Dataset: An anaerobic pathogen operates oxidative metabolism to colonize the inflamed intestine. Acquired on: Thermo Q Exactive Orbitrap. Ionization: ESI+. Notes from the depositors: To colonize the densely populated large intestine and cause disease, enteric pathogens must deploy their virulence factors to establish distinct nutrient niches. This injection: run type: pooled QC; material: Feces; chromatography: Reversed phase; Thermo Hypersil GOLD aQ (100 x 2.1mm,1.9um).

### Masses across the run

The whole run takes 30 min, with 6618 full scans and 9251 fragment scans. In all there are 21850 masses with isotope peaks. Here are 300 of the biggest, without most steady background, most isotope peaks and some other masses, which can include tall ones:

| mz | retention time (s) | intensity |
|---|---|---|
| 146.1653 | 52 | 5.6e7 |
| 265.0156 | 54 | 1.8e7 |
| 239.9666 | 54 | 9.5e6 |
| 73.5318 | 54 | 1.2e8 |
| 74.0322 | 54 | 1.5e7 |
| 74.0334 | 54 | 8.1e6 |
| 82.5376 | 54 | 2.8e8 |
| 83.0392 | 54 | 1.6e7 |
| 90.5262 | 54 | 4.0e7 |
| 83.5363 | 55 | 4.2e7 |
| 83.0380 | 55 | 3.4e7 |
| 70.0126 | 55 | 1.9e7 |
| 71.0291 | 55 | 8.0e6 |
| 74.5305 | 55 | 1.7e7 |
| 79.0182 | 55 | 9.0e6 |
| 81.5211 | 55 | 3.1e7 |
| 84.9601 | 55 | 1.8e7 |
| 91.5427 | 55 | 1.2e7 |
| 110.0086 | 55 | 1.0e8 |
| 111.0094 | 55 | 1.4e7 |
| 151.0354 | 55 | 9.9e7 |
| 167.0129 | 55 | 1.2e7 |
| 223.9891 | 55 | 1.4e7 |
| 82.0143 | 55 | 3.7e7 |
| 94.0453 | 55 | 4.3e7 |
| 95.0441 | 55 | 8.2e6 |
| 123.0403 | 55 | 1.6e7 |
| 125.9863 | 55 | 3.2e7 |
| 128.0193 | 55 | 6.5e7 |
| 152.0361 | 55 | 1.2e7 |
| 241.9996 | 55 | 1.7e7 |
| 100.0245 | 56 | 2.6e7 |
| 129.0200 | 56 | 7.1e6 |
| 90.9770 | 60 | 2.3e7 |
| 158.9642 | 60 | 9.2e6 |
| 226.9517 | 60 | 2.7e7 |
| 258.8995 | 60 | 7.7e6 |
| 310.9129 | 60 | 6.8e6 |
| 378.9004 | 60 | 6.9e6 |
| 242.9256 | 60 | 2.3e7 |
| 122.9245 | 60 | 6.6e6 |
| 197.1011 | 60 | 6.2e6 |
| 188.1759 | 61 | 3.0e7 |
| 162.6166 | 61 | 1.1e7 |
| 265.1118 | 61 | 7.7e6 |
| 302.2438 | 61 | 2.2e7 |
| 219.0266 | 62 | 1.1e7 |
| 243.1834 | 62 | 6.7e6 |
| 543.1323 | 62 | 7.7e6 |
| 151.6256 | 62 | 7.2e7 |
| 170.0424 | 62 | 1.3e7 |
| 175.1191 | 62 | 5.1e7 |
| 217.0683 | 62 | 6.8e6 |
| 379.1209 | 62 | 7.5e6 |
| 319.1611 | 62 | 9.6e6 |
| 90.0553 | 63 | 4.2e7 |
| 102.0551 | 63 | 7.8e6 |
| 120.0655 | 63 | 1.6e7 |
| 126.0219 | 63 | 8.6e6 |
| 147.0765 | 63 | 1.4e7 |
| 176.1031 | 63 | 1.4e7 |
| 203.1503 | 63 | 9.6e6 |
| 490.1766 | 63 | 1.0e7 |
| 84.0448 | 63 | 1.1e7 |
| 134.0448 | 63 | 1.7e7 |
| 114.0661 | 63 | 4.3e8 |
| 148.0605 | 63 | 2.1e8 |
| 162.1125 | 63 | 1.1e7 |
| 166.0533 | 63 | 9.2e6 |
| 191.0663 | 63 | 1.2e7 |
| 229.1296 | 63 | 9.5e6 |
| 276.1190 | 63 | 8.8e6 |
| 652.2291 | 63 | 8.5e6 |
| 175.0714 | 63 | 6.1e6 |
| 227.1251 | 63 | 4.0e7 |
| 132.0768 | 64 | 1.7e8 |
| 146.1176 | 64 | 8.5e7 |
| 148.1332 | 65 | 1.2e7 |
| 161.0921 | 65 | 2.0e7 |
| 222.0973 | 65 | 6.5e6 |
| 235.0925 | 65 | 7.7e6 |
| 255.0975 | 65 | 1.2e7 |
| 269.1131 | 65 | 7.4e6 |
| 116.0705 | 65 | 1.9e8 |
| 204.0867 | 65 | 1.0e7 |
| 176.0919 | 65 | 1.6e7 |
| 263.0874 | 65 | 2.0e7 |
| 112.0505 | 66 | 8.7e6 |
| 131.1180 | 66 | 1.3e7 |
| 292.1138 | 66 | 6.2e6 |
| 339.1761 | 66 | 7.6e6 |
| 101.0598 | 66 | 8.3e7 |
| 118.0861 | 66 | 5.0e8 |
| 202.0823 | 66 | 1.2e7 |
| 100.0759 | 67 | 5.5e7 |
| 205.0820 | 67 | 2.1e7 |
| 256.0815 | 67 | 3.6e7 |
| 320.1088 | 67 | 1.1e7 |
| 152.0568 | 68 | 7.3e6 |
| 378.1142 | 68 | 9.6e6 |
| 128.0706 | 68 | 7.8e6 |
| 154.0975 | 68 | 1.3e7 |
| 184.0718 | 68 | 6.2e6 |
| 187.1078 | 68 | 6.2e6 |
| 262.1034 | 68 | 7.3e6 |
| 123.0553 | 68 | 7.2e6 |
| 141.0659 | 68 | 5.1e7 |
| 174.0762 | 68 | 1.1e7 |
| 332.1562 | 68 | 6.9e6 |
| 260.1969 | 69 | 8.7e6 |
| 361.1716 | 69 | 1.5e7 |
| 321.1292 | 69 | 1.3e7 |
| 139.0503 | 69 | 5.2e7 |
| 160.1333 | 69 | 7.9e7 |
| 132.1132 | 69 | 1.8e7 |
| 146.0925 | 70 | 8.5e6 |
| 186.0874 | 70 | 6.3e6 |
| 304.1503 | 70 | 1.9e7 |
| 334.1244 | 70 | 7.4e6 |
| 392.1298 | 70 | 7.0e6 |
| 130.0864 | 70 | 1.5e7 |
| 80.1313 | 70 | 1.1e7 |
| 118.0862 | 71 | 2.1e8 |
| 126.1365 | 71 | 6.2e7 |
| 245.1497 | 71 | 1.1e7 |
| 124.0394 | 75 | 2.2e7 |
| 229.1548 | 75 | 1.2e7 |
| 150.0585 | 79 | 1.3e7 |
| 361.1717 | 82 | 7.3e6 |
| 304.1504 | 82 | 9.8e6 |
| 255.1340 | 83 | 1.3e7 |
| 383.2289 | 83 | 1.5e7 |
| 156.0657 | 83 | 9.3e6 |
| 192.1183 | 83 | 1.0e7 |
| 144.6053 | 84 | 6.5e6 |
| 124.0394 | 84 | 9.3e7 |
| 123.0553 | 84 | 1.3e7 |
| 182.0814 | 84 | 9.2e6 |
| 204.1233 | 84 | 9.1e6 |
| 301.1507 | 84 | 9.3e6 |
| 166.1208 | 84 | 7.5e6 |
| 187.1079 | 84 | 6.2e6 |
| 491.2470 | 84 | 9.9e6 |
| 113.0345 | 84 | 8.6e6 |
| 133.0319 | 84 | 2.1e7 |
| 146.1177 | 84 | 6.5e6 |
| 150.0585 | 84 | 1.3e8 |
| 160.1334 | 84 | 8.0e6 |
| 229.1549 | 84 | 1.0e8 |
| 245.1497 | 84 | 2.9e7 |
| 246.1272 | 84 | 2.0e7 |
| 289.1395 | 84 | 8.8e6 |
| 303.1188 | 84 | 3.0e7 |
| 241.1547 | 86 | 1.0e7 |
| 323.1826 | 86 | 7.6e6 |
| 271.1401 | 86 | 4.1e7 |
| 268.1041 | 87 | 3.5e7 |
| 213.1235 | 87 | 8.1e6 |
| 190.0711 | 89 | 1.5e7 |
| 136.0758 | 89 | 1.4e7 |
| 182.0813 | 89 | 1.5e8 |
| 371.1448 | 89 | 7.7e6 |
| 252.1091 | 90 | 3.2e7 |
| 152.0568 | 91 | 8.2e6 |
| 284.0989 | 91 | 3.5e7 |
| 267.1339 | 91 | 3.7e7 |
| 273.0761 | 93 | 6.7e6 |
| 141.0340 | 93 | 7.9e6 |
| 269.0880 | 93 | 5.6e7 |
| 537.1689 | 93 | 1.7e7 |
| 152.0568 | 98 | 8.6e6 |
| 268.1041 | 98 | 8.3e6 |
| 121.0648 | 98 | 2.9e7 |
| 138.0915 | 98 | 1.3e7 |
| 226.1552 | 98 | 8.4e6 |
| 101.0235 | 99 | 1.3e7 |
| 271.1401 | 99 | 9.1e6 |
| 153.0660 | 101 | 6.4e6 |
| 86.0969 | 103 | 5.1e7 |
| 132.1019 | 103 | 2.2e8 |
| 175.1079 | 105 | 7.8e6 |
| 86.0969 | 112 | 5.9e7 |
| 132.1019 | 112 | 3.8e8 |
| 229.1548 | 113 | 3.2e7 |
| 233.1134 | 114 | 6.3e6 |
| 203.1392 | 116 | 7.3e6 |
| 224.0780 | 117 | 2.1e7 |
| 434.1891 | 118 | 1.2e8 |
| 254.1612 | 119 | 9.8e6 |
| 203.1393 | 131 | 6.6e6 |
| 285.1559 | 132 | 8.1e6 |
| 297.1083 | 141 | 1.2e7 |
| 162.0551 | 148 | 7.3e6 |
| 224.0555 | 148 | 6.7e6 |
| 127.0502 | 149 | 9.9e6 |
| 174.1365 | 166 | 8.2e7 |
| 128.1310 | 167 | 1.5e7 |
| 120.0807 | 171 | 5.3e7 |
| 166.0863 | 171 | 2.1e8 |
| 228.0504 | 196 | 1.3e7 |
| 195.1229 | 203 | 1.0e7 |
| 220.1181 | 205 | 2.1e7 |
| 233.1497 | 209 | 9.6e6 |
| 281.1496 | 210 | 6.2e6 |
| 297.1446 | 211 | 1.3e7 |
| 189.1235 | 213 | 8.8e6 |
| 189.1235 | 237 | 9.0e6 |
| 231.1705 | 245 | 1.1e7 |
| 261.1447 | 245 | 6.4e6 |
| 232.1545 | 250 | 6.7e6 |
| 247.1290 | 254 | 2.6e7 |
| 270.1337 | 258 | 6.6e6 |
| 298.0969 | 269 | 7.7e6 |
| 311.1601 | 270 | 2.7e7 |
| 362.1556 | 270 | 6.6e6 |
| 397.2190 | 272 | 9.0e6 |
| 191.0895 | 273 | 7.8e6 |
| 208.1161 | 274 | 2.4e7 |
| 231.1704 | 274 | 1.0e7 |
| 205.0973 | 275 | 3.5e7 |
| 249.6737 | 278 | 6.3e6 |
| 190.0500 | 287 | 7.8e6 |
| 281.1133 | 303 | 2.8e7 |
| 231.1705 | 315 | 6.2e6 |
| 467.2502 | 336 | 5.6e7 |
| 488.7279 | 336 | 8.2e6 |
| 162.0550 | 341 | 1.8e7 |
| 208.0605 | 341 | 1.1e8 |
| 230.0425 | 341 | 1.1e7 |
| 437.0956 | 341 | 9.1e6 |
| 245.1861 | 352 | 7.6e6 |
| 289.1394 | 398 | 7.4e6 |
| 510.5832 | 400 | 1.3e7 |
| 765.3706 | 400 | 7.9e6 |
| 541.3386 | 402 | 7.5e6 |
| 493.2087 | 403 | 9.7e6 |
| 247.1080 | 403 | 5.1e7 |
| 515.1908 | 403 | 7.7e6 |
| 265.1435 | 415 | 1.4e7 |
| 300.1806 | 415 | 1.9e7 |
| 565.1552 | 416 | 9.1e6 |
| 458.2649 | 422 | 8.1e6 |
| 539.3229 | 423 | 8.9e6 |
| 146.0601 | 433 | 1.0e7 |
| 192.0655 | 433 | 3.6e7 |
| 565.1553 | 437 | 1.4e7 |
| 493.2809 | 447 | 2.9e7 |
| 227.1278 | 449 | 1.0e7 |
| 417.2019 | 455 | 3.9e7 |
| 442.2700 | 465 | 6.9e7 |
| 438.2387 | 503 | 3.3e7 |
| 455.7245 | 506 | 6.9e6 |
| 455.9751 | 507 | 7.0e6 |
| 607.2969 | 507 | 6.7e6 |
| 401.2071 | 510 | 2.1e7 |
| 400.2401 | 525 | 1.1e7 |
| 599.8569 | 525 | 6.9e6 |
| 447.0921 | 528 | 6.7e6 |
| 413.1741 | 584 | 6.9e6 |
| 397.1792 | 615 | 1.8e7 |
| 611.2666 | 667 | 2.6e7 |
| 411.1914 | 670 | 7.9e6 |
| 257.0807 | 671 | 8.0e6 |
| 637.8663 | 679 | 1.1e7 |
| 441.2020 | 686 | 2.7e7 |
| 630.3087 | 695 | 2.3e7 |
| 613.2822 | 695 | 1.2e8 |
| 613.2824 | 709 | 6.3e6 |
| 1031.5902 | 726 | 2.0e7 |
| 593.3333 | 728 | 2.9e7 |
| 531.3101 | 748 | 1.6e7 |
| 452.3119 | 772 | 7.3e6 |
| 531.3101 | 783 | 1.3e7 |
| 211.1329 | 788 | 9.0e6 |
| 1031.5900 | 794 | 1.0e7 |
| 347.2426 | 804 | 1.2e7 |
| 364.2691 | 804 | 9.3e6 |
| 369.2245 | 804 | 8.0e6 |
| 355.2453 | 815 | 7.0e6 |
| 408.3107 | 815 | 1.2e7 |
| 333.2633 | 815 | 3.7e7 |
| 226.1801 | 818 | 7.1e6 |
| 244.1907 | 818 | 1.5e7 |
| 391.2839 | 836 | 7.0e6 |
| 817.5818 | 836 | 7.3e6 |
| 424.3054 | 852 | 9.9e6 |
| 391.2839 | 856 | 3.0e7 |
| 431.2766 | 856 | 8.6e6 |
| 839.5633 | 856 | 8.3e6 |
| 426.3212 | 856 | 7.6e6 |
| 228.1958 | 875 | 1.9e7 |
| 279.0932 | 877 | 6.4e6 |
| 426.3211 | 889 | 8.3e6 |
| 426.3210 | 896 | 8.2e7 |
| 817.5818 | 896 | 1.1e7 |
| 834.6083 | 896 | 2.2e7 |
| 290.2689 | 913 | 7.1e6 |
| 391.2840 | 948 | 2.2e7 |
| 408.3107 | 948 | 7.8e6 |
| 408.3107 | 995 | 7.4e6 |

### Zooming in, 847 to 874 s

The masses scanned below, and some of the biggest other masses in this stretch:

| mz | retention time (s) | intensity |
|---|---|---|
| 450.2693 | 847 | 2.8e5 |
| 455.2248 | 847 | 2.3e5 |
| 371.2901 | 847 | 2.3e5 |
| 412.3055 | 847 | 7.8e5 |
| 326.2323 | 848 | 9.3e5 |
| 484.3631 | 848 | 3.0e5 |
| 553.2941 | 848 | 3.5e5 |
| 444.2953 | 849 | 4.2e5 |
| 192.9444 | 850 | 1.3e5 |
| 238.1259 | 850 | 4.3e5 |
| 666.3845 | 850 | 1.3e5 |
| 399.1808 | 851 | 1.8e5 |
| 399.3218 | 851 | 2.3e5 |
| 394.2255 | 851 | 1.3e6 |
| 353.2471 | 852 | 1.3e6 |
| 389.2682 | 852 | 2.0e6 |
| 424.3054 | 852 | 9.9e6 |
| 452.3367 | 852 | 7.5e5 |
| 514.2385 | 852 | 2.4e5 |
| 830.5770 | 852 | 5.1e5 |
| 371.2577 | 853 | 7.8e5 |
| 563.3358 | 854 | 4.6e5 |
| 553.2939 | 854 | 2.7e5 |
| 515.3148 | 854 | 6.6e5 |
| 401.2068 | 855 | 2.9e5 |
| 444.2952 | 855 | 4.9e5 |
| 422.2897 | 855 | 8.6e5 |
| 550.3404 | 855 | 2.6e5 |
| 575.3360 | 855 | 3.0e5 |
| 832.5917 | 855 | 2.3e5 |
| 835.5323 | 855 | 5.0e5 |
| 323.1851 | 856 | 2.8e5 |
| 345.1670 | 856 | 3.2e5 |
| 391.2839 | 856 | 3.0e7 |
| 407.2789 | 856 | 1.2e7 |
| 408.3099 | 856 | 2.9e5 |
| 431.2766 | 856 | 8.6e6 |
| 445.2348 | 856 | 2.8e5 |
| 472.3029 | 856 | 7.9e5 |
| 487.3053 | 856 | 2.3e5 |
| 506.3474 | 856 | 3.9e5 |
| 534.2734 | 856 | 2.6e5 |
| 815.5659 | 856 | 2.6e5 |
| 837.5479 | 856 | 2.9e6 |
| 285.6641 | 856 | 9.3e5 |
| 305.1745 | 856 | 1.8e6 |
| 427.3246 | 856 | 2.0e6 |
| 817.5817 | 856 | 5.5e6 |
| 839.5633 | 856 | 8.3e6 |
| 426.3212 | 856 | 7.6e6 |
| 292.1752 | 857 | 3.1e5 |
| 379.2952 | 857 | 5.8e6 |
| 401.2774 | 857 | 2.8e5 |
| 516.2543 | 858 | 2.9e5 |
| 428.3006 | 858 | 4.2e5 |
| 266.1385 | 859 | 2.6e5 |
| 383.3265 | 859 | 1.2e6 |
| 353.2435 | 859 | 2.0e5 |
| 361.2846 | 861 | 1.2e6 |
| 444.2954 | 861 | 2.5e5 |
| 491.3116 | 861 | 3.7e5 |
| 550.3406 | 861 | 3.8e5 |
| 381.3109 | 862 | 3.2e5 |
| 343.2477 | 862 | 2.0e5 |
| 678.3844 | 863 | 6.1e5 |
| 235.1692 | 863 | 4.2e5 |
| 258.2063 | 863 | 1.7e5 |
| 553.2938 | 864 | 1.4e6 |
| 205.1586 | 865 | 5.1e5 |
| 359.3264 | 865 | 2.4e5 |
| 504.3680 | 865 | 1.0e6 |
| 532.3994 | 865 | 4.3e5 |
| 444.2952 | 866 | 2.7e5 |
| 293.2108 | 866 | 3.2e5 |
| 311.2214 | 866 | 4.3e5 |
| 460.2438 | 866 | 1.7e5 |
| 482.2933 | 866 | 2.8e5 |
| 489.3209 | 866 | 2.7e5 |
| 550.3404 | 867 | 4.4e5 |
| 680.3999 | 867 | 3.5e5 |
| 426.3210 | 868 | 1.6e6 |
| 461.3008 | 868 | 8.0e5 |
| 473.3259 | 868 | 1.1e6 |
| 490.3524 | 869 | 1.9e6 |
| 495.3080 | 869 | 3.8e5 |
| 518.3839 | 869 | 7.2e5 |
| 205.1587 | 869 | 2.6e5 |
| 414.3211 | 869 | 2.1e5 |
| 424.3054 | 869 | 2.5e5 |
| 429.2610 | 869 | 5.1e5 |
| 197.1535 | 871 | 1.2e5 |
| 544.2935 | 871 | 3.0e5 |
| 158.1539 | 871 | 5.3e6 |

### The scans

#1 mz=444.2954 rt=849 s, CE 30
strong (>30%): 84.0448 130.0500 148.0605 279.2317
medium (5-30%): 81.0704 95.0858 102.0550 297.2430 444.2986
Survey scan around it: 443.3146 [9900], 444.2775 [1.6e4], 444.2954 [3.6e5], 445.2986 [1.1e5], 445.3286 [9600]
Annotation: [M+H]+ of C23H41NO7; a weak lead is 2-(17-carboxyheptadecanoylamino)pentanedioic acid, O=C(O)CCCCCCCCCCCCCCCCC(=O)NC(CCC(=O)O)C(=O)O or something close to it. (p = 0.52).
Chance of each structure for C23H41NO7 [M+H]+: 2-(17-carboxyheptadecanoylamino)pentanedioic acid, O=C(O)CCCCCCCCCCCCCCCCC(=O)NC(CCC(=O)O)C(=O)O (0.17); O=C(O)CCC(NC(=O)CCCCCCCC1OC1CCCCCCCCO)C(=O)O (in silico) (0.05); CCCCCCC(O)CC1OC1CCCCCCCC(=O)NC(CCC(=O)O)C(=O)O (in silico) (0.04); none of these (0.74)
Annotated peaks: 81.0704 C6H9+; 84.0448 C4H6NO+; 95.0858 C7H11+; 102.0550 C4H8NO2+; 130.0500 C5H8NO3+; 148.0605 C5H10NO4+; 279.2317 C18H31O2+; 297.2430 C18H33O3+; 444.2986 C23H42NO7+ precursor

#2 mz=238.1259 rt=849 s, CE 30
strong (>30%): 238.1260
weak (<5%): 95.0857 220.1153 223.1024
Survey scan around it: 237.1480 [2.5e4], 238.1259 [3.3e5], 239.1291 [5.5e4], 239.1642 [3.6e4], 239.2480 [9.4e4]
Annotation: Composition C13H20NOS+; not identified further. (p = 0.98).
Annotated peaks: 95.0857 C7H11+; 220.1153 C13H18NS+ (loss of H2O); 223.1024 C12H17NOS+•; 238.1260 C13H20NOS+ precursor

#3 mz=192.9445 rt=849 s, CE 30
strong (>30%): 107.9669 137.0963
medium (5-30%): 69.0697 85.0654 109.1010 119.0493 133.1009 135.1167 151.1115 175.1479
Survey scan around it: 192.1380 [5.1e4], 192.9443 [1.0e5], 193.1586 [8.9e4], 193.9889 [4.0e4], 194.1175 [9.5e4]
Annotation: Not annotated. The spectrum may be mixed.

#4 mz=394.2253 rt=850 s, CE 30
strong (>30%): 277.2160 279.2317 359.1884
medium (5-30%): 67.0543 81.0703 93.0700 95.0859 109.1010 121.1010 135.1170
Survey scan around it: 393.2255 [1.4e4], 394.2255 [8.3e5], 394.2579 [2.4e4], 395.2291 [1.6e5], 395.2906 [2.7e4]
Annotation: C18H36NO6S+; most likely C18H32O6S as [M+NH4]+. No structure assigned. (p = 0.89).
Annotated peaks: 67.0543 C5H7+; 81.0703 C6H9+; 93.0700 C7H9+; 95.0859 C7H11+; 109.1010 C8H13+; 121.1010 C9H13+; 135.1170 C10H15+; 359.1884 C18H31O5S+ (loss of H2O + NH3)

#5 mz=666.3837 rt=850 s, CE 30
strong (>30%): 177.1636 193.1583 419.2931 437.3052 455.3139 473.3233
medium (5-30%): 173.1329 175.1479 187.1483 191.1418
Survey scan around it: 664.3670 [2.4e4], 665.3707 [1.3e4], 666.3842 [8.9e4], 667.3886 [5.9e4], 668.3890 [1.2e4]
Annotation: C35H56NO11+; most likely C35H52O11 as [M+NH4]+. No structure assigned. (p = 0.97).
Annotated peaks: 173.1329 C13H17+; 175.1479 C13H19+; 177.1636 C13H21+; 187.1483 C14H19+; 193.1583 C13H21O+; 437.3052 C29H41O3+

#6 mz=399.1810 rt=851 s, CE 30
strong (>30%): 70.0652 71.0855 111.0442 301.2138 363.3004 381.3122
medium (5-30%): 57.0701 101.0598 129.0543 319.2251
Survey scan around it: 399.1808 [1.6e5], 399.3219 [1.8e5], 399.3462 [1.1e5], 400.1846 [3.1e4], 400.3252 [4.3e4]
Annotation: Appears at about the same time as scan 4, and together they fit one molecule, C18H32O6S, as [M+NH4]+ there and [M+Na]+ here. Without that clue: Fragments with one fitting formula: 129.0543 C6H9O3+, 111.0442 C6H7O2+, 101.0598 C5H9O2+, 71.0855 C5H11+, 70.0652 C4H8N+, 57.0701 C4H9+. The spectrum may be mixed.

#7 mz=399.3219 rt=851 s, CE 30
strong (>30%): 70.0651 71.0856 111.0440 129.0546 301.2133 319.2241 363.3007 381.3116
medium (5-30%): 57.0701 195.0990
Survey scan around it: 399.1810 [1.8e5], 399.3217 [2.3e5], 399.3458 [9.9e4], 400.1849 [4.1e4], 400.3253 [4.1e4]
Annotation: C22H43N2O4+; most likely C22H42N2O4 as [M+H]+. No structure assigned. (p = 0.75) The spectrum may be mixed.
Annotated peaks: 57.0701 C4H9+; 70.0651 C4H8N+; 71.0856 C5H11+; 111.0440 C6H7O2+; 129.0546 C6H9O3+; 301.2133 C15H29N2O4+ (loss of C7H14); 363.3007 C22H39N2O2+ (loss of 2 H2O); 381.3116 C22H41N2O3+ (loss of H2O)

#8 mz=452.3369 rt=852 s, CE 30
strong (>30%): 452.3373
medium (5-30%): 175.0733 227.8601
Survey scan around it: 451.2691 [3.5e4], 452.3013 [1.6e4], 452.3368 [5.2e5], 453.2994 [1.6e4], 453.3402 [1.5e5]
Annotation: Composition C26H46NO5+; not identified further. This scan alone may not settle the call.

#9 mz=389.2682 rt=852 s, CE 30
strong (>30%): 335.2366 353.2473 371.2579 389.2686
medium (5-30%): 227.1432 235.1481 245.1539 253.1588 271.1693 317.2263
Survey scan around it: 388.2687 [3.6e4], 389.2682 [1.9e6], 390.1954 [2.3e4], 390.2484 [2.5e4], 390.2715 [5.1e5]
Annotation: Composition C24H37O4+; not identified further. (p = 1.00).
Annotated peaks: 227.1432 C16H19O+; 245.1539 C16H21O2+; 271.1693 C18H23O2+; 317.2263 C24H29+; 335.2366 C24H31O+ (loss of 3 H2O); 353.2473 C24H33O2+ (loss of 2 H2O); 371.2579 C24H35O3+ (loss of H2O); 389.2686 C24H37O4+ precursor

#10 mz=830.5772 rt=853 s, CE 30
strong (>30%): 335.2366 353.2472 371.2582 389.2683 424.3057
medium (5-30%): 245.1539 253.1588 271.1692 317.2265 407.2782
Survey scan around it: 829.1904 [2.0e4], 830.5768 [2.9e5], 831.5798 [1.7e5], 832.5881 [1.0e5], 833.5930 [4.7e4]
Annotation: Likely 3-alpha-7-beta-12-keto, CC(CCC(=O)O)C1CCC2C3C(O)CC4CC(O)CCC4(C)C3CC(=O)C12C or a close isomer (C24H38O5, [2M+NH4]+). This ion alone may not settle the call. (p = 0.76).
Annotated peaks: 245.1539 C16H21O2+; 253.1588 C18H21O+; 271.1692 C18H23O2+; 317.2265 C24H29+; 335.2366 C24H31O+; 353.2472 C24H33O2+; 371.2582 C24H35O3+; 389.2683 C24H37O4+; 407.2782 C24H39O5+; 424.3057 C24H42NO5+

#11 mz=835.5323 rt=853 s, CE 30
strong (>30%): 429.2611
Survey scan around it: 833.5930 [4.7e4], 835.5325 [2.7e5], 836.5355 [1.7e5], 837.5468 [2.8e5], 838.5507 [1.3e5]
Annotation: Tentatively 7-Ketodeoxycholic acid, CC(CCC(=O)O)C1CCC2C3C(=O)CC4CC(O)CCC4(C)C3CC(O)C12C (C24H38O5, [2M+Na]+). This ion alone may not settle the call. (p = 0.62).
Annotated peaks: 429.2611 C24H38NaO5+

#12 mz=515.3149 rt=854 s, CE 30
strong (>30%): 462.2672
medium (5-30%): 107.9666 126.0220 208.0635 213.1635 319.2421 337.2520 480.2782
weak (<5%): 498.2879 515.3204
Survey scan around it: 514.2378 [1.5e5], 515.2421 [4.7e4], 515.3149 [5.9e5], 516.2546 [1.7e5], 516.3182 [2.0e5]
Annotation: Best ion formula, uncertain: C26H47N2O6S+. (p = 0.79).
Annotated peaks: 126.0220 C2H8NO3S+; 208.0635 C7H14NO4S+; 213.1635 C16H21+; 462.2672 C26H40NO4S+ (loss of 2 H2O + NH3); 480.2782 C26H42NO5S+ (loss of H2O + NH3); 498.2879 C26H44NO6S+ (loss of NH3); 515.3204 C26H47N2O6S+ precursor

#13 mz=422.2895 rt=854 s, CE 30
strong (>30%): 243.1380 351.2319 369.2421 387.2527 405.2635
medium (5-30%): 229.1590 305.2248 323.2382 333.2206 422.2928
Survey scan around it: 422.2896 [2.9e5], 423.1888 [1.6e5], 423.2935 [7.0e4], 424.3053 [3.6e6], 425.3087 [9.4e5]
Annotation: [M+NH4]+ of C24H36O5; a weak lead is 3a-7,12-diketo-cholanic-acid, CC(CCC(=O)O)C1CCC2C3C(=O)CC4CC(O)CCC4(C)C3CC(=O)C12C or something close to it. (p = 0.69).
Chance of each structure for C24H36O5 [M+NH4]+: 3a-7,12-diketo-cholanic-acid, CC(CCC(=O)O)C1CCC2C3C(=O)CC4CC(O)CCC4(C)C3CC(=O)C12C (0.46); none of these (0.54)
Annotated peaks: 229.1590 C16H21O+; 323.2382 C23H31O+; 333.2206 C24H29O+; 351.2319 C24H31O2+; 369.2421 C24H33O3+ (loss of 2 H2O + NH3); 387.2527 C24H35O4+ (loss of H2O + NH3); 405.2635 C24H37O5+ (loss of NH3); 422.2928 C24H40NO5+ precursor

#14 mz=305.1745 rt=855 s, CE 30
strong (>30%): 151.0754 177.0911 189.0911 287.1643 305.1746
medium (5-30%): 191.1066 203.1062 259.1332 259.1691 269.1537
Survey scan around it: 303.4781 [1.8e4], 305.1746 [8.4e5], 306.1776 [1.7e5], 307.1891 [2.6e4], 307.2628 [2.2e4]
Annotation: Composition C18H25O4+; not identified further. (p = 1.00).
Annotated peaks: 151.0754 C9H11O2+; 177.0911 C11H13O2+; 189.0911 C12H13O2+; 191.1066 C12H15O2+; 203.1062 C13H15O2+; 259.1332 C16H19O3+ (loss of C2H6O); 259.1691 C17H23O2+ (loss of CH2O2); 269.1537 C18H21O2+ (loss of 2 H2O); 287.1643 C18H23O3+ (loss of H2O); 305.1746 C18H25O4+ precursor

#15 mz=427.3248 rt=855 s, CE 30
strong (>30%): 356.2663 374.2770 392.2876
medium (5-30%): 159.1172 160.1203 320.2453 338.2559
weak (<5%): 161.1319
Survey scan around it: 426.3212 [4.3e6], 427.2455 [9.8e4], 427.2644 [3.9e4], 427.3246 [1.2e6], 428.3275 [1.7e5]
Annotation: Composition C24H44NO5+; not identified further. What was isolated is the M+1 isotope of that ion.

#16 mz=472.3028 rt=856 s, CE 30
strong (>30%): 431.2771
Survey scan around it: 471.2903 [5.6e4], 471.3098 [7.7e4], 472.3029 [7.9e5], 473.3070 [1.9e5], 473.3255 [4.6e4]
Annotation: Ranked ion formulas (unconfirmed): C26H43NNaO5+, score 0.13.

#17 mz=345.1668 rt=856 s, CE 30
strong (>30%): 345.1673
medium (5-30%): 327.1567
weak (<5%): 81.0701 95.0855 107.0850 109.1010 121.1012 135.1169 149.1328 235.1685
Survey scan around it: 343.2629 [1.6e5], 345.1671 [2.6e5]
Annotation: [M+Na]+ of C18H26O5; a weak lead is Zeranol, CC1CCCC(O)CCCCCc2cc(O)cc(O)c2C(=O)O1 or something close to it. (p = 0.62).
Chance of each structure for C18H26O5 [M+Na]+: Zeranol, CC1CCCC(O)CCCCCc2cc(O)cc(O)c2C(=O)O1 (0.46); CCCCCCCCCC(=O)Cc1cc(O)cc(O)c1C(=O)O (in silico) (0.04); none of these (0.50)
Annotated peaks: 81.0701 C6H9+; 95.0855 C7H11+; 107.0850 C8H11+; 109.1010 C8H13+; 121.1012 C9H13+; 135.1169 C10H15+; 149.1328 C11H17+; 235.1685 C15H23O2+; 327.1567 C18H24NaO4+ (loss of H2O); 345.1673 C18H26NaO5+ precursor

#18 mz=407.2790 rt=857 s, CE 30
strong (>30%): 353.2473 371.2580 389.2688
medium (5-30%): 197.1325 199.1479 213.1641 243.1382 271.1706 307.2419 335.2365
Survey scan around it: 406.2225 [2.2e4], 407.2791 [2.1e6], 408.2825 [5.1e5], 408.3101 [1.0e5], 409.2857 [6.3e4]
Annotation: Elutes with scan 11, and together they fit one molecule, C24H38O5, as [2M+Na]+ there and [M+H]+ here. From this scan alone: [M+H]+ of 3-alpha-7-beta-12-keto (C24H38O5); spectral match. CC(CCC(=O)O)C1CCC2C3C(O)CC4CC(O)CCC4(C)C3CC(=O)C12C.
Annotated peaks: 197.1325 C15H17+; 199.1479 C15H19+; 213.1641 C16H21+; 307.2419 C23H31+; 335.2365 C24H31O+; 353.2473 C24H33O2+ (loss of 3 H2O); 371.2580 C24H35O3+ (loss of 2 H2O); 389.2688 C24H37O4+ (loss of H2O)

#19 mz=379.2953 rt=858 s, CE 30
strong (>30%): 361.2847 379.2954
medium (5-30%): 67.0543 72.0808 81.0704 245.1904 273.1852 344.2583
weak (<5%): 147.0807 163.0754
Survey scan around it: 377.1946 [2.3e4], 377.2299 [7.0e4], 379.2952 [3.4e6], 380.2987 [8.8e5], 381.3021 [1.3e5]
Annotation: C22H39N2O3+; most likely C22H38N2O3 as [M+H]+. No structure assigned. (p = 0.89).
Annotated peaks: 67.0543 C5H7+; 72.0808 C4H10N+; 81.0704 C6H9+; 147.0807 C10H11O+; 163.0754 C10H11O2+; 245.1904 C17H25O+; 344.2583 C22H34NO2+ (loss of H2O + NH3); 361.2847 C22H37N2O2+ (loss of H2O); 379.2954 C22H39N2O3+ precursor

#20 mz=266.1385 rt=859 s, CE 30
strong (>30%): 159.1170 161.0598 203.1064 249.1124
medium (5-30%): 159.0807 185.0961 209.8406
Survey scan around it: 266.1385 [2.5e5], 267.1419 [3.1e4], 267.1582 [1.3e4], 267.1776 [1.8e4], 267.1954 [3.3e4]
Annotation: C14H20NO4+; most likely C14H16O4 as [M+NH4]+. No structure assigned. (p = 0.97).
Annotated peaks: 159.0807 C11H11O+; 159.1170 C12H15+; 161.0598 C10H9O2+; 185.0961 C13H13O+; 203.1064 C13H15O2+ (loss of CH5NO2); 249.1124 C14H17O4+ (loss of NH3)

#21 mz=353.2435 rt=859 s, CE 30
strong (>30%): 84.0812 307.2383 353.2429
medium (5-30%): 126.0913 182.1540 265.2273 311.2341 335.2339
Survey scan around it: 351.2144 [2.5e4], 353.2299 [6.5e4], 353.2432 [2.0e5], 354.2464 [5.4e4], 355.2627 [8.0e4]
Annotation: Best ion formula, uncertain: C19H33N2O4+. (p = 0.78).
Annotated peaks: 84.0812 C5H10N+; 126.0913 C7H12NO+; 182.1540 C11H20NO+; 265.2273 C16H29N2O+ (loss of C3H4O3); 307.2383 C18H31N2O2+ (loss of CH2O2); 311.2341 C17H31N2O3+ (loss of C2H2O); 335.2339 C19H31N2O3+ (loss of H2O); 353.2429 C19H33N2O4+ precursor

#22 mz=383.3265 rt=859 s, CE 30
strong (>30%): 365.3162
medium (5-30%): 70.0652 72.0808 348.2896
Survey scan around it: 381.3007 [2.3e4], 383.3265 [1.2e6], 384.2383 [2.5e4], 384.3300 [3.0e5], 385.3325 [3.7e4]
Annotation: C22H43N2O3+; most likely C22H42N2O3 as [M+H]+. No structure assigned. (p = 0.98).
Annotated peaks: 70.0652 C4H8N+; 72.0808 C4H10N+; 348.2896 C22H38NO2+ (loss of H2O + NH3); 365.3162 C22H41N2O2+ (loss of H2O)

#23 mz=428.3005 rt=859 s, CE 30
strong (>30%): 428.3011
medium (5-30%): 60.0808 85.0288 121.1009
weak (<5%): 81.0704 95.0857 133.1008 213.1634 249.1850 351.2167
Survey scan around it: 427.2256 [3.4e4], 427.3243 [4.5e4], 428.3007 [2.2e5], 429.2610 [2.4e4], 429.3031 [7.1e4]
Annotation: Level 3: CAR 16:2;O2 | C23H41NO6 | [M+H]+. The places of the oxygens and of any double bond are not determined.
Annotated peaks: 60.0808 C3H10N+; 81.0704 C6H9+; 85.0288 C4H5O2+; 95.0857 C7H11+; 121.1009 C9H13+; 133.1008 C10H13+; 213.1634 C16H21+; 249.1850 C16H25O2+; 351.2167 C20H31O5+; 428.3011 C23H42NO6+ precursor

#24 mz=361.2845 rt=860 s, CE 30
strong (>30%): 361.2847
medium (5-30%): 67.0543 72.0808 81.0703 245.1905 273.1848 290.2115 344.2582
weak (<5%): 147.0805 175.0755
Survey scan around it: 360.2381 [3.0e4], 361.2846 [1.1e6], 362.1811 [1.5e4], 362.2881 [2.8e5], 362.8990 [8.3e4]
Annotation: Composition C22H37N2O2+; not identified further. (p = 0.99).
Annotated peaks: 67.0543 C5H7+; 72.0808 C4H10N+; 81.0703 C6H9+; 147.0805 C10H11O+; 175.0755 C11H11O2+; 245.1905 C17H25O+; 273.1848 C18H25O2+ (loss of C4H12N2); 290.2115 C18H28NO2+ (loss of C4H9N); 344.2582 C22H34NO2+ (loss of NH3); 361.2847 C22H37N2O2+ precursor

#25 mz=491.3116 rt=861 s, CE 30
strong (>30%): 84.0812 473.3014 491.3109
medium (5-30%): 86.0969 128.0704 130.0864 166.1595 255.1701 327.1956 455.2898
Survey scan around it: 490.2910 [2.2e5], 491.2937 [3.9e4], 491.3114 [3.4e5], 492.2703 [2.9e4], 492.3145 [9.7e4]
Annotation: The ion is best explained as C27H43N2O6+.
Annotated peaks: 84.0812 C5H10N+; 86.0969 C5H12N+; 128.0704 C6H10NO2+; 130.0864 C6H12NO2+; 166.1595 C11H20N+; 255.1701 C13H23N2O3+; 327.1956 C21H27O3+; 455.2898 C27H39N2O4+ (loss of 2 H2O); 473.3014 C27H41N2O5+ (loss of H2O); 491.3109 C27H43N2O6+ precursor

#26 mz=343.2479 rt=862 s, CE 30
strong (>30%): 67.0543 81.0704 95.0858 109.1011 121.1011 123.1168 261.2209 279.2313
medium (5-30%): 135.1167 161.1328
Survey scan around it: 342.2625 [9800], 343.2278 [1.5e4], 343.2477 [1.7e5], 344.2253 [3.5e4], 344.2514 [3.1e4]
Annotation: C19H35O5+; most likely C19H34O5 as [M+H]+. No structure assigned. (p = 0.77).
Chance of each structure for C19H34O5 [M+H]+: 8-oxononadecanedioic acid, O=C(O)CCCCCCCCCCC(=O)CCCCCCC(=O)O (0.07); 10-oxononadecanedioic acid, O=C(O)CCCCCCCCC(=O)CCCCCCCCC(=O)O (in silico) (0.07); 2,2,14,14-tetramethyl-8-oxopentadecanedioic acid, CC(C)(CCCCCC(=O)CCCCCC(C)(C)C(=O)O)C(=O)O (0.03); none of these (0.83)
Annotated peaks: 67.0543 C5H7+; 81.0704 C6H9+; 95.0858 C7H11+; 109.1011 C8H13+; 121.1011 C9H13+; 123.1168 C9H15+; 135.1167 C10H15+; 161.1328 C12H17+; 261.2209 C18H29O+; 279.2313 C18H31O2+ (loss of CH2O2 + H2O)

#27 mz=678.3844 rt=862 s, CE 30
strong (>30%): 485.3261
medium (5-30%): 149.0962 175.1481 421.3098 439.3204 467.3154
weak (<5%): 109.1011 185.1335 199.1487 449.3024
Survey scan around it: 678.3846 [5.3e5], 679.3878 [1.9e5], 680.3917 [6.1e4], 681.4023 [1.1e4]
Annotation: C36H56NO11+; most likely C36H52O11 as [M+NH4]+. No structure assigned. (p = 0.94).
Annotated peaks: 109.1011 C8H13+; 149.0962 C10H13O+; 175.1481 C13H19+; 185.1335 C14H17+; 199.1487 C15H19+; 421.3098 C29H41O2+; 439.3204 C29H43O3+; 467.3154 C30H43O4+; 485.3261 C30H45O5+

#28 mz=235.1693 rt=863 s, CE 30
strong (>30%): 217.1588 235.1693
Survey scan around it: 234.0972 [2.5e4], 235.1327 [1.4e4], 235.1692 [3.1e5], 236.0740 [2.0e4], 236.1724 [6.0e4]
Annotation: Composition C15H23O2+; not identified further. (p = 0.99).
Annotated peaks: 217.1588 C15H21O+ (loss of H2O); 235.1693 C15H23O2+ precursor

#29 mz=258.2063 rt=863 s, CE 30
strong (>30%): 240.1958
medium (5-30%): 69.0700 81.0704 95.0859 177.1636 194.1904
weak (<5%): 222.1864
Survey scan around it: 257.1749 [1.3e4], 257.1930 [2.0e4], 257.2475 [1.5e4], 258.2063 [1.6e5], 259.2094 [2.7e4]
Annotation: C14H28NO3+; most likely C14H27NO3 as [M+H]+. No structure assigned. (p = 0.96).
Chance of each structure for C14H27NO3 [M+H]+: 14-amino-14-oxotetradecanoic acid, NC(=O)CCCCCCCCCCCCC(=O)O (in silico) (0.12); 14-amino-7-oxotetradecanoic acid, NCCCCCCCC(=O)CCCCCC(=O)O (0.06); none of these (0.82)
Annotated peaks: 69.0700 C5H9+; 81.0704 C6H9+; 95.0859 C7H11+; 177.1636 C13H21+; 194.1904 C13H24N+ (loss of CH2O2 + H2O); 222.1864 C14H24NO+ (loss of 2 H2O); 240.1958 C14H26NO2+ (loss of H2O)

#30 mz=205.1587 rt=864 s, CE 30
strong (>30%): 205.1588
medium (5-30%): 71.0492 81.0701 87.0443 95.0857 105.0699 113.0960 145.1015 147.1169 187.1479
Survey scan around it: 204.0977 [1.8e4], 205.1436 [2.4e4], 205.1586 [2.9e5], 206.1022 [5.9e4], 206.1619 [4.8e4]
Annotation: Composition C14H21O+; not identified further. (p = 1.00).
Annotated peaks: 71.0492 C4H7O+; 81.0701 C6H9+; 95.0857 C7H11+; 105.0699 C8H9+; 113.0960 C7H13O+ (loss of C7H8); 145.1015 C11H13+ (loss of C3H8O); 147.1169 C11H15+ (loss of C3H6O); 187.1479 C14H19+ (loss of H2O); 205.1588 C14H21O+ precursor

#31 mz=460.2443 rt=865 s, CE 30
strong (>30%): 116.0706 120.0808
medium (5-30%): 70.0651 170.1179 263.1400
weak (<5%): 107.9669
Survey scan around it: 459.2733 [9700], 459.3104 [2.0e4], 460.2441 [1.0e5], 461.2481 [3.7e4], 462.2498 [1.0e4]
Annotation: C24H34N3O6+; most likely C24H33N3O6 as [M+H]+. No structure assigned. (p = 0.97).
Annotated peaks: 70.0651 C4H8N+; 116.0706 C5H10NO2+; 120.0808 C8H10N+; 170.1179 C9H16NO2+; 263.1400 C14H19N2O3+

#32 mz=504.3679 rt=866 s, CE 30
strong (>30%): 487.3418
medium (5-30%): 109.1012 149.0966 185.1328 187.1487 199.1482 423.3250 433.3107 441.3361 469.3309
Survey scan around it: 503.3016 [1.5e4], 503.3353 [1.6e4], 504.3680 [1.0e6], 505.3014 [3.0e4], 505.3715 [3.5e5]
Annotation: C30H50NO5+; most likely C30H46O5 as [M+NH4]+. No structure assigned. (p = 0.99).
Annotated peaks: 109.1012 C8H13+; 149.0966 C10H13O+; 185.1328 C14H17+; 187.1487 C14H19+; 199.1482 C15H19+; 423.3250 C29H43O2+; 433.3107 C30H41O2+; 441.3361 C29H45O3+ (loss of CH5NO2); 469.3309 C30H45O4+ (loss of H2O + NH3); 487.3418 C30H47O5+ (loss of NH3)

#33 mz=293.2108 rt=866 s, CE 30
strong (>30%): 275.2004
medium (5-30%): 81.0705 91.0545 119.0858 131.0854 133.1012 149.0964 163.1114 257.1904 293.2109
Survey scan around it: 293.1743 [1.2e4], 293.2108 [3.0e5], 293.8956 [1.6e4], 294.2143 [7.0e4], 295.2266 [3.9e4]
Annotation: Composition C18H29O3+; not identified further. (p = 0.98).
Annotated peaks: 81.0705 C6H9+; 91.0545 C7H7+; 119.0858 C9H11+; 131.0854 C10H11+; 133.1012 C10H13+; 149.0964 C10H13O+; 163.1114 C11H15O+; 257.1904 C18H25O+ (loss of 2 H2O); 275.2004 C18H27O2+ (loss of H2O); 293.2109 C18H29O3+ precursor

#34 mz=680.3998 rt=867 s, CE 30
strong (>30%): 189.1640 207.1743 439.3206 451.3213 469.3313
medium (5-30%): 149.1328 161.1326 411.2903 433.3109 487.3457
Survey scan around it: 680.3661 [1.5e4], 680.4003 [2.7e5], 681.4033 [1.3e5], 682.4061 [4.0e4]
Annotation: Composition C36H58NO11+; not identified further. (p = 0.99).
Annotated peaks: 149.1328 C11H17+; 161.1326 C12H17+; 189.1640 C14H21+; 207.1743 C14H23O+; 411.2903 C27H39O3+; 439.3206 C29H43O3+; 451.3213 C30H43O3+; 469.3313 C30H45O4+; 487.3457 C33H45NO2+•

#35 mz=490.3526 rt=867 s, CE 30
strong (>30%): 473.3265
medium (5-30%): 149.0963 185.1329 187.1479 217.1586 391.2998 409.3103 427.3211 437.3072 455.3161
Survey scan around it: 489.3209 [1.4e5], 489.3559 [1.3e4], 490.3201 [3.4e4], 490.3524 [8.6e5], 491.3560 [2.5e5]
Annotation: C29H48NO5+; most likely C29H44O5 as [M+NH4]+. No structure assigned. (p = 0.97).
Annotated peaks: 149.0963 C10H13O+; 185.1329 C14H17+; 187.1479 C14H19+; 217.1586 C15H21O+; 391.2998 C28H39O+; 409.3103 C28H41O2+; 427.3211 C28H43O3+ (loss of CH5NO2); 455.3161 C29H43O4+ (loss of H2O + NH3); 473.3265 C29H45O5+ (loss of NH3)

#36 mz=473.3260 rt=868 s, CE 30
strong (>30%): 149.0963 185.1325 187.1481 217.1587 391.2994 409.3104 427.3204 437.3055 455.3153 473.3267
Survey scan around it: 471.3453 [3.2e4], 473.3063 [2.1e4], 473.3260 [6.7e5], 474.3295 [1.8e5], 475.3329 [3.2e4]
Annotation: Elutes with scan 35, and together they fit one molecule, C29H44O5, as [M+NH4]+ there and [M+H]+ here. The ion is then C29H45O5+.
Annotated peaks: 149.0963 C10H13O+; 185.1325 C14H17+; 187.1481 C14H19+; 217.1587 C15H21O+; 391.2994 C28H39O+; 409.3104 C28H41O2+ (loss of CH2O2 + H2O); 427.3204 C28H43O3+ (loss of CH2O2); 437.3055 C29H41O3+ (loss of 2 H2O); 455.3153 C29H43O4+ (loss of H2O); 473.3267 C29H45O5+ precursor

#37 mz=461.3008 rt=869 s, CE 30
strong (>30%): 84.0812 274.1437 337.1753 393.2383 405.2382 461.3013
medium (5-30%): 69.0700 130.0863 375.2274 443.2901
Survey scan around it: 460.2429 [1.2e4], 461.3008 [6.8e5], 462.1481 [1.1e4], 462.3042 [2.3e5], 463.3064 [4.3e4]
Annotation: C26H41N2O5+; most likely C26H40N2O5 as [M+H]+. No structure assigned. (p = 0.88).
Annotated peaks: 69.0700 C5H9+; 84.0812 C5H10N+; 130.0863 C6H12NO2+; 274.1437 C16H20NO3+; 337.1753 C17H25N2O5+; 375.2274 C21H31N2O4+ (loss of C5H10O); 393.2383 C21H33N2O5+ (loss of C5H8); 405.2382 C22H33N2O5+ (loss of C4H8); 443.2901 C26H39N2O4+ (loss of H2O); 461.3013 C26H41N2O5+ precursor

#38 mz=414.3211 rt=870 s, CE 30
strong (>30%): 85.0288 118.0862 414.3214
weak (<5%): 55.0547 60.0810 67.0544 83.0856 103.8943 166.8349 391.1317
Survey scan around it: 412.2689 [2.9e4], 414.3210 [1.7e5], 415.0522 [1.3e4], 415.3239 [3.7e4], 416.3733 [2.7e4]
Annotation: Level 3: CAR 16:1;O | C23H43NO5 | [M+H]+.
Annotated peaks: 55.0547 C4H7+; 60.0810 C3H10N+; 67.0544 C5H7+; 83.0856 C6H11+; 85.0288 C4H5O2+; 118.0862 C5H12NO2+; 414.3214 C23H44NO5+ precursor

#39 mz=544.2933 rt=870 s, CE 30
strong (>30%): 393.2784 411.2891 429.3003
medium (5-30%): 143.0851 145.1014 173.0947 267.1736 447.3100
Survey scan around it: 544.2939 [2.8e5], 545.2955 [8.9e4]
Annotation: Fragments with one fitting formula: 145.1014 C11H13+, 143.0851 C11H11+.

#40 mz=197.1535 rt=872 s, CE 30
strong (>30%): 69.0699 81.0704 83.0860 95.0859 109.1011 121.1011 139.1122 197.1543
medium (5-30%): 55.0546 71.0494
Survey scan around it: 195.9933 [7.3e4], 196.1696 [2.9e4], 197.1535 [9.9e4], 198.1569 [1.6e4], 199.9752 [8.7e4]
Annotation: Composition C12H21O2+; not identified further. (p = 1.00).
Annotated peaks: 55.0546 C4H7+; 69.0699 C5H9+; 71.0494 C4H7O+; 81.0704 C6H9+; 83.0860 C6H11+; 95.0859 C7H11+; 109.1011 C8H13+ (loss of C4H8O2); 121.1011 C9H13+ (loss of C3H8O2); 139.1122 C9H15O+ (loss of C3H6O); 197.1543 C12H21O2+ precursor

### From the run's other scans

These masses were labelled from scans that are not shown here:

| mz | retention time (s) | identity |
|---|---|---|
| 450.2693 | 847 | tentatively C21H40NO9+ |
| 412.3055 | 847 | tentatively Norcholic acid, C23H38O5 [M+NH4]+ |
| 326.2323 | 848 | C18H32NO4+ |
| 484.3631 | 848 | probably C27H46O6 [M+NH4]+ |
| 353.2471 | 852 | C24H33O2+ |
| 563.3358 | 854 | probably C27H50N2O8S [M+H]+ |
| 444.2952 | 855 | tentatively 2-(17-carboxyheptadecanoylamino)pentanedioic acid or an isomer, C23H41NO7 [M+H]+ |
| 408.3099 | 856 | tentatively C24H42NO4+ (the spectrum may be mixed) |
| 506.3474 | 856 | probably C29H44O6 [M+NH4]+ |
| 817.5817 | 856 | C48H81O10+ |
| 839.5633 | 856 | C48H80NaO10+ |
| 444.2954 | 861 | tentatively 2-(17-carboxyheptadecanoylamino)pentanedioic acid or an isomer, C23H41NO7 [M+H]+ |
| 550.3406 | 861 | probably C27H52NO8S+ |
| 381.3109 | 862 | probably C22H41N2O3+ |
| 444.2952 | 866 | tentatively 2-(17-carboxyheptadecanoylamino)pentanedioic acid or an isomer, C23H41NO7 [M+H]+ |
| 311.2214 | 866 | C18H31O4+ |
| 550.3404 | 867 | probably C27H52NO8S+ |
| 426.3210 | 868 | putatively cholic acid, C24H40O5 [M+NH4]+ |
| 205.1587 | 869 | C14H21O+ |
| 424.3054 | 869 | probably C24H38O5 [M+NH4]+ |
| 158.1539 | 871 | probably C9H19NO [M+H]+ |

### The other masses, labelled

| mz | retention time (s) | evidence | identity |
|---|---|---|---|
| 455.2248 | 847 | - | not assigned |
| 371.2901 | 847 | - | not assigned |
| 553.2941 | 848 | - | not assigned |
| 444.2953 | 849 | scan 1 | tentatively 2-(17-carboxyheptadecanoylamino)pentanedioic acid or an isomer, C23H41NO7 [M+H]+ |
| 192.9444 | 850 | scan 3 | not assigned |
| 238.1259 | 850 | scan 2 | C13H20NOS+ |
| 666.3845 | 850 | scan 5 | probably C35H52O11 [M+NH4]+ |
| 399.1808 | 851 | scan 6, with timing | probably [M+Na]+ of the molecule that gives 394.2255 (C18H32O6S) |
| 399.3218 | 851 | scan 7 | probably C22H42N2O4 [M+H]+ (the spectrum may be mixed) |
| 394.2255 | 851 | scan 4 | probably C18H32O6S [M+NH4]+ |
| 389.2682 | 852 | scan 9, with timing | probably [M+H-H2O]+ of the molecule that gives 830.5770 (likely 3-alpha-7-beta-12-keto or an isomer) |
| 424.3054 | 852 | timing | probably [M+NH4]+ of the molecule that gives 830.5770 (likely 3-alpha-7-beta-12-keto or an isomer) |
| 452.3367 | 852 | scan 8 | probably C26H46NO5+ |
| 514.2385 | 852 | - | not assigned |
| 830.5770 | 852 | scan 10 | likely 3-alpha-7-beta-12-keto or an isomer, C24H38O5 [2M+NH4]+ |
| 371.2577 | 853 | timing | probably [M+H-2H2O]+ of the molecule that gives 830.5770 (likely 3-alpha-7-beta-12-keto or an isomer) |
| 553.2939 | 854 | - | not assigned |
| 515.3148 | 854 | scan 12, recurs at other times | tentatively C26H47N2O6S+ (perhaps background, or a peak's tail) |
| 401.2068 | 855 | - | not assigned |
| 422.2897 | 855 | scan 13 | tentatively 3a-7,12-diketo-cholanic-acid or an isomer, C24H36O5 [M+NH4]+ |
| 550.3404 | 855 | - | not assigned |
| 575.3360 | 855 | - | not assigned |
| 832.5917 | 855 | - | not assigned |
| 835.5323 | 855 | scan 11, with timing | tentatively 7-Ketodeoxycholic acid, C24H38O5 [2M+Na]+, though it may just be [2M+Na]+ of the molecule that gives 407.2789 (putatively 3-alpha-7-beta-12-keto) |
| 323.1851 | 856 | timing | probably [M+H]+ of the molecule that gives 345.1670 (tentatively Zeranol or an isomer) |
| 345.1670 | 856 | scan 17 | tentatively Zeranol or an isomer, C18H26O5 [M+Na]+ |
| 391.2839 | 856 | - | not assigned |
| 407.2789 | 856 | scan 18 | putatively 3-alpha-7-beta-12-keto, C24H38O5 [M+H]+ |
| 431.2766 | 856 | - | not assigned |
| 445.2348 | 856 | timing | probably [M+K]+ of the molecule that gives 407.2789 (putatively 3-alpha-7-beta-12-keto) |
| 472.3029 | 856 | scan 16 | not assigned |
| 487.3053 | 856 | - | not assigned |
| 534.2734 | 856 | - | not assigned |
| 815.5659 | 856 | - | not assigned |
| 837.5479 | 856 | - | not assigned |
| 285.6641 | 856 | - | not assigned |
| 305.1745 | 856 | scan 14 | C18H25O4+ |
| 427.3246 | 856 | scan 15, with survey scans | probably an isotope peak of 426.3212 |
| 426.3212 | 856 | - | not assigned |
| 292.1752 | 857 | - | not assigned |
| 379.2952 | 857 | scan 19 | probably C22H38N2O3 [M+H]+ |
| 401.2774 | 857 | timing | probably [M+Na]+ of the molecule that gives 379.2952 (C22H38N2O3) |
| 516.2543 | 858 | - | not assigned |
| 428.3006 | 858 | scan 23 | CAR 16:2;O2, C23H41NO6 [M+H]+ |
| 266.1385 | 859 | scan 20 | probably C14H16O4 [M+NH4]+ |
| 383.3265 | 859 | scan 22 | probably C22H42N2O3 [M+H]+ |
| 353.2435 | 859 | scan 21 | tentatively C19H33N2O4+ |
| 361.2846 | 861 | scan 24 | C22H37N2O2+ |
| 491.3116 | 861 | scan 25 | C27H43N2O6+ |
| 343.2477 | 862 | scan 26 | probably C19H34O5 [M+H]+ |
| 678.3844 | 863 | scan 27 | probably C36H52O11 [M+NH4]+ |
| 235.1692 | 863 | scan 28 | C15H23O2+ |
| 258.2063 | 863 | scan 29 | probably C14H27NO3 [M+H]+ |
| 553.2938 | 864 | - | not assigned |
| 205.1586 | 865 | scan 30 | C14H21O+ |
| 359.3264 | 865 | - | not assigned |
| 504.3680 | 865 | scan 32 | probably C30H46O5 [M+NH4]+ |
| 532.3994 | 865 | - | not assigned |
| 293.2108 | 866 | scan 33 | C18H29O3+ |
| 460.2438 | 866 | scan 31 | probably C24H33N3O6 [M+H]+ |
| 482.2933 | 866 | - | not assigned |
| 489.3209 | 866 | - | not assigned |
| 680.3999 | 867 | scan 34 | C36H58NO11+ |
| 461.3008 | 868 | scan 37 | probably C26H40N2O5 [M+H]+ |
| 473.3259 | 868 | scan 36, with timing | probably [M+H]+ of the molecule that gives 490.3524 (C29H44O5) |
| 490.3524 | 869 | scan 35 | probably C29H44O5 [M+NH4]+ |
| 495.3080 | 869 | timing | probably [M+Na]+ of the molecule that gives 490.3524 (C29H44O5) |
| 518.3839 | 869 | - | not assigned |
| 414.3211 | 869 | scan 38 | CAR 16:1;O, C23H43NO5 [M+H]+ |
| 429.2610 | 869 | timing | probably [M+Na]+ of the molecule that gives 424.3054 (C24H38O5) |
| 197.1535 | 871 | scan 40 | C12H21O2+ |
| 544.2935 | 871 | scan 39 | not assigned |

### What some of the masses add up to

- At 851 s, 2 masses probably come from one molecule, C18H32O6S: 394.2255 [M+NH4]+ and 399.1808 [M+Na]+.
- At 852 s, 4 masses probably come from one molecule, likely 3-alpha-7-beta-12-keto or an isomer (C24H38O5): 830.5770 [2M+NH4]+, 424.3054 [M+NH4]+, 389.2682 [M+H-H2O]+ and 371.2577 [M+H-2H2O]+.
- At 856 s, 2 masses probably come from one molecule, putatively 3-alpha-7-beta-12-keto (C24H38O5): 407.2789 [M+H]+ and 445.2348 [M+K]+.
- At 856 s, 2 masses probably come from one molecule, tentatively Zeranol or an isomer (C18H26O5): 345.1670 [M+Na]+ and 323.1851 [M+H]+.
- At 857 s, 2 masses probably come from one molecule, C22H38N2O3: 379.2952 [M+H]+ and 401.2774 [M+Na]+.
- At 869 s, 3 masses probably come from one molecule, C29H44O5: 490.3524 [M+NH4]+, 473.3259 [M+H]+ and 495.3080 [M+Na]+.
- At 869 s, 2 masses probably come from one molecule, C24H38O5: 424.3054 [M+NH4]+ and 429.2610 [M+Na]+.